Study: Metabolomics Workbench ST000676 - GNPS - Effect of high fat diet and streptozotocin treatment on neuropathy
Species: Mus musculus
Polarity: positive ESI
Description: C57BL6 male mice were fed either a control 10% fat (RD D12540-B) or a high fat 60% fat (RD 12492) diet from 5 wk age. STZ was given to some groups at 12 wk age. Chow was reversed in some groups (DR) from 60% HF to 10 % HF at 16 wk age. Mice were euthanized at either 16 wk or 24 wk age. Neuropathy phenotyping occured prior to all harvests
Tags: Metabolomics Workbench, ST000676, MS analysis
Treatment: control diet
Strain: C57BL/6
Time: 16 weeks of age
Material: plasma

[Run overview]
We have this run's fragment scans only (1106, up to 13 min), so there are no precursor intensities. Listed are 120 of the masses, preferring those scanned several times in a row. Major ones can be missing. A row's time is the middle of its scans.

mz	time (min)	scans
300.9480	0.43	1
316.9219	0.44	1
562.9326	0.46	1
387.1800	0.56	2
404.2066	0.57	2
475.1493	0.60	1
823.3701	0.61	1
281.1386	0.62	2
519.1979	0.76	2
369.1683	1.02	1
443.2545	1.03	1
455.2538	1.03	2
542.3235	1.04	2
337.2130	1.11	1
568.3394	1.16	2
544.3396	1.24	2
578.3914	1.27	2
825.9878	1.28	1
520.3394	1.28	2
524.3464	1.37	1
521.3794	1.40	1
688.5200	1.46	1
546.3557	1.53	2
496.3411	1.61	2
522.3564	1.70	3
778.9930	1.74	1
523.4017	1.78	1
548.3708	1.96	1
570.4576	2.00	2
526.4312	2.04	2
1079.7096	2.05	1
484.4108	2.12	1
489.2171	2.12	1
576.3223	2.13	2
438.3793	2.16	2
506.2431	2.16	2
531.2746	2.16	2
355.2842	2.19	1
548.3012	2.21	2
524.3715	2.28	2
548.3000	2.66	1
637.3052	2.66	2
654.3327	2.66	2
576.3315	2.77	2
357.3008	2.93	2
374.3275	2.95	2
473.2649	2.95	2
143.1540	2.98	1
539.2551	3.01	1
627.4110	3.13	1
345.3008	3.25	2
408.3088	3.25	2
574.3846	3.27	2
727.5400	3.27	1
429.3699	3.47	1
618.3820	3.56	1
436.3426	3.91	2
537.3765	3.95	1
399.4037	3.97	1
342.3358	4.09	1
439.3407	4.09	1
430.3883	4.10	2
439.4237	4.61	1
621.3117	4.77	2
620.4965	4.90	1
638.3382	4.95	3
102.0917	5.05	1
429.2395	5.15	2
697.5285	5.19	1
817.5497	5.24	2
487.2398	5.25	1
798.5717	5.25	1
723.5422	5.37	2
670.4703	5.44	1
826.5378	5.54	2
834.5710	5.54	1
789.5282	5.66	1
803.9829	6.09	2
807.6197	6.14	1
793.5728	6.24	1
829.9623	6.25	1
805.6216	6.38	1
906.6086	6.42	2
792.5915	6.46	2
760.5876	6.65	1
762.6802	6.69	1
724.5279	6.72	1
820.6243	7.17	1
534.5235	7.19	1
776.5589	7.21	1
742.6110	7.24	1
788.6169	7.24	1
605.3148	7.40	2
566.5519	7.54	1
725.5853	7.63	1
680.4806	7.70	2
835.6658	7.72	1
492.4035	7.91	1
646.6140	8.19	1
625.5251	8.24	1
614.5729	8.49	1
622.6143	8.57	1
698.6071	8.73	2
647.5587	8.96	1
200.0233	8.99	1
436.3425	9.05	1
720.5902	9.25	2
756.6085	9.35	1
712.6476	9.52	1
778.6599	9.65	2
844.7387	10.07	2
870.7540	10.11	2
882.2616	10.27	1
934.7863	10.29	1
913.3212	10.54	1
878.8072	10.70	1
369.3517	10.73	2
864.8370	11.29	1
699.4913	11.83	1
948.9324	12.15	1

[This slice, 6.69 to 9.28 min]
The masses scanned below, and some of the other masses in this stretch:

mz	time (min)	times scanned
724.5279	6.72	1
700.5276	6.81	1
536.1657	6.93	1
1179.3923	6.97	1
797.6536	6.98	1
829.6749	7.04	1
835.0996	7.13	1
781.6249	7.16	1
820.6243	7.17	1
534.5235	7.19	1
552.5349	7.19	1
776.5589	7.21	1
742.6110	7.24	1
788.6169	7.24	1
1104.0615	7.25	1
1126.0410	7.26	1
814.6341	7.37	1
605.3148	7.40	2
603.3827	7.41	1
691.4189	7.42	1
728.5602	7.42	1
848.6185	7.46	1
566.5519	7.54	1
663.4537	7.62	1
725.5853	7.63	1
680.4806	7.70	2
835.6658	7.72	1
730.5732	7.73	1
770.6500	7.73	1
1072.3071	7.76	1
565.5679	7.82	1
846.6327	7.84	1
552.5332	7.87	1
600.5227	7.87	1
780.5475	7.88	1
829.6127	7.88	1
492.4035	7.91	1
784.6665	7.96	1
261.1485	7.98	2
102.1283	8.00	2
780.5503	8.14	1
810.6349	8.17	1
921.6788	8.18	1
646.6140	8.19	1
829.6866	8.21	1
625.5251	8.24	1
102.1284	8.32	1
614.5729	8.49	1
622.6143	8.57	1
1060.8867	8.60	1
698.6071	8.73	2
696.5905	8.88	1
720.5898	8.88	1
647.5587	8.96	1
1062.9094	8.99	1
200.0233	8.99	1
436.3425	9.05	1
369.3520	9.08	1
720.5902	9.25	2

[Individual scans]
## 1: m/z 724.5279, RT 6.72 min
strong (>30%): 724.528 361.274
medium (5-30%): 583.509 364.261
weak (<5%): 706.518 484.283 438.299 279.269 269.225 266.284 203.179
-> A weak lead: PE O-36:5, C41H74NO7P, [M+H]+.
Assigned peaks:
- 203.179: C15H23+
- 266.284: C18H36N+
- 279.269: C19H35O+
- 361.274: C23H37O3+
- 484.283: C25H43NO6P+
- 583.509: C39H67O3+
- 706.518: C41H73NO6P+
- 724.528: C41H75NO7P+ (precursor)

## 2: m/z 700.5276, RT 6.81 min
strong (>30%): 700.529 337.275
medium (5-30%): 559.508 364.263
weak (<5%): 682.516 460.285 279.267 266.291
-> A weak lead: PE O-34:3, C39H74NO7P, [M+H]+.
Assigned peaks:
- 279.267: C19H35O+
- 337.275: C21H37O3+
- 460.285: C23H43NO6P+
- 559.508: C37H67O3+
- 700.529: C39H75NO7P+ (precursor)

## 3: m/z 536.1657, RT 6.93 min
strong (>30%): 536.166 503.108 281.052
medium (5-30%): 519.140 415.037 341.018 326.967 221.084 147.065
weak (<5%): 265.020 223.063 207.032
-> Likely siloxane background ion.

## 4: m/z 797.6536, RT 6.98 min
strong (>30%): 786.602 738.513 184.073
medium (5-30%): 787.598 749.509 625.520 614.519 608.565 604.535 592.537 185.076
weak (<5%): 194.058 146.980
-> [M+H]+ of SM 41:3;O2, C46H89N2O6P.

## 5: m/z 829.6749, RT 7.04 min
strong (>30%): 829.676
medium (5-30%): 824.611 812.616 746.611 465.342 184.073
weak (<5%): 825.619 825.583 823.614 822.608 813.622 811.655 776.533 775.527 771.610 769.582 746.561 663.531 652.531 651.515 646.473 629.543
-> Ion formula probably C47H94N2O7P+.

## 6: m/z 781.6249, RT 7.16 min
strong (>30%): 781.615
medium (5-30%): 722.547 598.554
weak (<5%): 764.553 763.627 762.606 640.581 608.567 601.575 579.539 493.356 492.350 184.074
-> Ion C43H87N2NaO6P+, likely [M+Na]+ of C43H87N2O6P; structure open. Class: Sphingolipids.
Assigned peaks:
- 722.547: C40H78NNaO6P+
- 781.615: C43H87N2NaO6P+ (precursor)

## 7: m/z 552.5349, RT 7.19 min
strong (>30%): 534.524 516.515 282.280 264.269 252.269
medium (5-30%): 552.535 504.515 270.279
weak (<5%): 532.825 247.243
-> Lipid: Cer 18:1;O2/17:0 (C35H69NO3, [M+H]+). Double-bond positions are not determined.
Assigned peaks:
- 252.269: C17H34N+
- 264.269: C18H34N+
- 270.279: C17H36NO+
- 282.280: C18H36NO+
- 504.515: C34H66NO+
- 516.515: C35H66NO+
- 534.524: C35H68NO2+
- 552.535: C35H70NO3+ (precursor)

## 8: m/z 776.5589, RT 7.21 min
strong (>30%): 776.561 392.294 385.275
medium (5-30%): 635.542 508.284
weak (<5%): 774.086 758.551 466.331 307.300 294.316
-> A weak lead: PE O-40:7, C45H78NO7P, [M+H]+.
Assigned peaks:
- 294.316: C20H40N+
- 307.300: C21H39O+
- 385.275: C25H37O3+
- 508.284: C27H43NO6P+
- 635.542: C43H71O3+
- 758.551: C45H77NO6P+
- 776.561: C45H79NO7P+ (precursor)

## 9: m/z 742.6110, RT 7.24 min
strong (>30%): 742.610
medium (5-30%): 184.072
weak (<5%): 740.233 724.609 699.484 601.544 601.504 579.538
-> Ion formula probably C43H85NO6P+. Another ion of the same compound would help confirm this.
Assigned peaks:
- 184.072: C5H15NO4P+
- 742.610: C43H85NO6P+ (precursor)

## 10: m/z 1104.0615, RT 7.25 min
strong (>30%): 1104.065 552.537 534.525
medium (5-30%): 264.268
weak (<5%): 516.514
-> Elutes with scan 7, and the two masses fit one molecule, C35H69NO3, as [M+H]+ there and [2M+H]+ here. The ion is then C70H139N2O6+.

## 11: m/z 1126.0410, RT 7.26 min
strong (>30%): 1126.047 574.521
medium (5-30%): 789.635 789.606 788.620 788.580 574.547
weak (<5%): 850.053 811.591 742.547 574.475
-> Comes out with scan 7, and the two masses fit one molecule, C35H69NO3, as [M+H]+ there and [2M+Na]+ here. That would make the ion C70H138N2NaO6+.

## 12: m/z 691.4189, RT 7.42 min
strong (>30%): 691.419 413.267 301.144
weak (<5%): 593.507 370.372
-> Ion formula probably C40H60NaO8+.
Assigned peaks:
- 301.144: C18H21O4+
- 691.419: C40H60NaO8+ (precursor)

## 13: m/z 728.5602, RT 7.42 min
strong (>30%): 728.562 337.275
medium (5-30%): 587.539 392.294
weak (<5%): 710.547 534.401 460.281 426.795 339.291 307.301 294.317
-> A weak lead: PE O-36:3, C41H78NO7P, [M+H]+.
Assigned peaks:
- 337.275: C21H37O3+
- 460.281: C23H43NO6P+
- 587.539: C39H71O3+
- 728.562: C41H79NO7P+ (precursor)

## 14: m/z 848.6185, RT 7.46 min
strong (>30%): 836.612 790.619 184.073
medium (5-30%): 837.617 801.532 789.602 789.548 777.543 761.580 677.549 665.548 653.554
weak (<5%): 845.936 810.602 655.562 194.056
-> Ion formula probably C49H87NO8P+.
Assigned peaks:
- 184.073: C5H15NO4P+
- 777.543: C45H78O8P+
- 810.602: C46H85NO8P+

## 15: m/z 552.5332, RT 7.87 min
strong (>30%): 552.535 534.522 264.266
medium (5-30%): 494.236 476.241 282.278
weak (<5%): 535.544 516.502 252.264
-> Composition C35H70NO3+; not identified further. This scan alone may not settle the call.

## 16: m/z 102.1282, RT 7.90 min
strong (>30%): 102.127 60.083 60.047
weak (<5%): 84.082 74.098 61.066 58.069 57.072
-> Ion formula probably C6H16N+. Some main peaks are unassigned, so the spectrum may be mixed.

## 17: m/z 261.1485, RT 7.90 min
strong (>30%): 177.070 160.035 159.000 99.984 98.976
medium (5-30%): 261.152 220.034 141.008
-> Ion formula probably C16H21O3+. Possibly formed in the source.

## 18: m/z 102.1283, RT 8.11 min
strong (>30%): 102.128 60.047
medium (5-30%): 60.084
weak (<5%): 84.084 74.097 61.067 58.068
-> Ion formula probably C6H16N+. Some main peaks are unassigned, so the spectrum may be mixed.

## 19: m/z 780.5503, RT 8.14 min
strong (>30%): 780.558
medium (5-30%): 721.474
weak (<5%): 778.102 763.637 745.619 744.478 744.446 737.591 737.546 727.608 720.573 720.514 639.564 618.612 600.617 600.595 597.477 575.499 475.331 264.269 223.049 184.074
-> Losses from the precursor: HNCO to 737.546, C3H9N to 721.474. No confident formula. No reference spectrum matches.

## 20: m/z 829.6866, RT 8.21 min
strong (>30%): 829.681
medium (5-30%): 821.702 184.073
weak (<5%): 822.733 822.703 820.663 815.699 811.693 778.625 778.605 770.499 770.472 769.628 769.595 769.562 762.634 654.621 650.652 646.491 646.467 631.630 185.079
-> Ion formula probably C48H95NO7P+. The selected precursor is its M+1 isotope peak.

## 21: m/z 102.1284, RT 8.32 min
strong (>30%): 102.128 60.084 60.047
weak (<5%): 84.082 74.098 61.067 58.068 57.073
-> Ion formula probably C6H16N+.

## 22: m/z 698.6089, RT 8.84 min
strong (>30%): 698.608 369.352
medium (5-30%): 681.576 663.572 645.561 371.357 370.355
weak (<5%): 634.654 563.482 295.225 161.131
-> Ion C45H80NO4+, likely [M+NH4]+ of C45H76O4; structure open. Class: Steroids and steroid derivatives. This scan alone may not settle the call.
Assigned peaks:
- 369.352: C27H45+
- 645.561: C45H73O2+
- 663.572: C45H75O3+
- 698.608: C45H80NO4+ (precursor)

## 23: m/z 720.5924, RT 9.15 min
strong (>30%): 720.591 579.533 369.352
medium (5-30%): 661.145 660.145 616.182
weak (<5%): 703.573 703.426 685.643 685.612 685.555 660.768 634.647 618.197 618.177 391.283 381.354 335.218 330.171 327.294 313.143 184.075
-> Tentatively CCCCCC(O)C=CC1C(=O)C=CC1CC=CCCCC(=O)OC1CCC2(C)C(=CCC3C2CCC2(C)C(C(C)CCCC(C)C)CCC32)C1 (C47H74O4, [M+NH4]+). Class: Steroids and steroid derivatives. This scan alone may not settle the call.
Assigned peaks:
- 184.075: C12H10NO+
- 313.143: C19H21O4+
- 330.171: C19H24NO4+
- 369.352: C27H45+
- 391.283: C24H39O4+
- 579.533: C37H71O4+
- 685.555: C47H73O3+
- 720.591: C47H78NO4+ (precursor)
Chance of each structure for C47H74O4 [M+NH4]+:
- CCCCCC(O)C=CC1C(=O)C=CC1CC=CCCCC(=O)OC1CCC2(C)C(=CCC3C2CCC2(C)C(C(C)CCCC(C)C)CCC32)C1 (59%)
- not listed (41%)

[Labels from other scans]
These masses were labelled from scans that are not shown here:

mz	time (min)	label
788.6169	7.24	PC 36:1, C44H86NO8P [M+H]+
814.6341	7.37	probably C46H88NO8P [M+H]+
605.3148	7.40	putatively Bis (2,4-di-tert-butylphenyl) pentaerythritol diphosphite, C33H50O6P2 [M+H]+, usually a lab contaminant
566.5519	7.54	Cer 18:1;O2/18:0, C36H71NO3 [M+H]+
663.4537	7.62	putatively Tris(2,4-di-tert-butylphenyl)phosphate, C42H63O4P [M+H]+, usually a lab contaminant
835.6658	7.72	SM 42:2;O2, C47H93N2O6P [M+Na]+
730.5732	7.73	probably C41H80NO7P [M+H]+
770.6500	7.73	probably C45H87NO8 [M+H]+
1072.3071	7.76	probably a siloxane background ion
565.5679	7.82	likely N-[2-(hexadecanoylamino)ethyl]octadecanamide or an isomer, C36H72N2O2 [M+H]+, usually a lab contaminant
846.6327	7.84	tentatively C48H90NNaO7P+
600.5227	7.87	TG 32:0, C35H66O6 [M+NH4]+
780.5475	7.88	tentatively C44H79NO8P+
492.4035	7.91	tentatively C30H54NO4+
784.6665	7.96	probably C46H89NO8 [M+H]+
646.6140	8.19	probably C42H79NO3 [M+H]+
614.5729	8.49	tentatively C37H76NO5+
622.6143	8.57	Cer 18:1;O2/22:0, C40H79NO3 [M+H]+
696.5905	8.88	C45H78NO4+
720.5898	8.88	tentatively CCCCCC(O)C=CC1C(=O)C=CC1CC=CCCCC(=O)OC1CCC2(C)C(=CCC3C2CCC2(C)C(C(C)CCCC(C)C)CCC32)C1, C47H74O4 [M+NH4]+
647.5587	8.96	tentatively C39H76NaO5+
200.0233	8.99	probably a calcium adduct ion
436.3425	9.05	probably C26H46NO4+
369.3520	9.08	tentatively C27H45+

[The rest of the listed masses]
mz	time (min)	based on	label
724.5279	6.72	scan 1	tentatively PE O-36:5, C41H74NO7P [M+H]+
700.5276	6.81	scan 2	tentatively PE O-34:3, C39H74NO7P [M+H]+
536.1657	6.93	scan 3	probably a siloxane background ion
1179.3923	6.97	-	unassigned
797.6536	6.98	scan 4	likely SM 41:3;O2, C46H89N2O6P [M+H]+
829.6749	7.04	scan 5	tentatively C47H94N2O7P+
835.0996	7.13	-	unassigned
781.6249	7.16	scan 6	probably C43H87N2O6P [M+Na]+
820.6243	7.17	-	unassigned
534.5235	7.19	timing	probably [M+H-H2O]+ of the molecule that gives 552.5349 (Cer 18:1;O2/17:0)
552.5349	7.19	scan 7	Cer 18:1;O2/17:0, C35H69NO3 [M+H]+
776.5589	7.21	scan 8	tentatively PE O-40:7, C45H78NO7P [M+H]+
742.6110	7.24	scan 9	tentatively C43H85NO6P+
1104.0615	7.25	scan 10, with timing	probably [2M+H]+ of the molecule that gives 552.5349 (Cer 18:1;O2/17:0)
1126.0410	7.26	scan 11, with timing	probably [2M+Na]+ of the molecule that gives 552.5349 (Cer 18:1;O2/17:0)
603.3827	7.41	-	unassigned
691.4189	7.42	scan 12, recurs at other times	tentatively C40H60NaO8+ (perhaps background, or a peak's tail)
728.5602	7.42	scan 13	tentatively PE O-36:3, C41H78NO7P [M+H]+
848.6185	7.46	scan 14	tentatively C49H87NO8P+
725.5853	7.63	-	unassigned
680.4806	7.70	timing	probably [M+NH4]+ of the molecule that gives 663.4537 (putatively Tris(2,4-di-tert-butylphenyl)phosphate), usually a lab contaminant
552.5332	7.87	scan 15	probably C35H70NO3+
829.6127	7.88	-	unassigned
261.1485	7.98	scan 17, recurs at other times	tentatively C16H21O3+ (perhaps background, or a peak's tail)
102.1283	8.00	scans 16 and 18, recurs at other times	tentatively C6H16N+ (the spectrum may be mixed) (perhaps background, or a peak's tail)
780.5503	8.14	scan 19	unassigned
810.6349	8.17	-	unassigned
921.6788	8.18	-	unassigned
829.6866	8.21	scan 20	perhaps an isotope peak of C48H95NO7P+
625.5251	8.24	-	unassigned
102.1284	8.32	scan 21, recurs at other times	tentatively C6H16N+ (perhaps background, or a peak's tail)
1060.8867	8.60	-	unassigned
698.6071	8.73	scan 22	probably C45H76O4 [M+NH4]+
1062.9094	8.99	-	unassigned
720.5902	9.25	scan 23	tentatively CCCCCC(O)C=CC1C(=O)C=CC1CC=CCCCC(=O)OC1CCC2(C)C(=CCC3C2CCC2(C)C(C(C)CCCC(C)C)CCC32)C1, C47H74O4 [M+NH4]+

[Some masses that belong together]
- At 7.19 min, 4 masses probably come from one molecule, Cer 18:1;O2/17:0 (C35H69NO3): 552.5349 [M+H]+, 534.5235 [M+H-H2O]+, 1104.0615 [2M+H]+ and 1126.0410 [2M+Na]+.
- At 7.62 min, 2 masses probably come from one molecule, putatively Tris(2,4-di-tert-butylphenyl)phosphate (C42H63O4P), usually a lab contaminant: 663.4537 [M+H]+ and 680.4806 [M+NH4]+.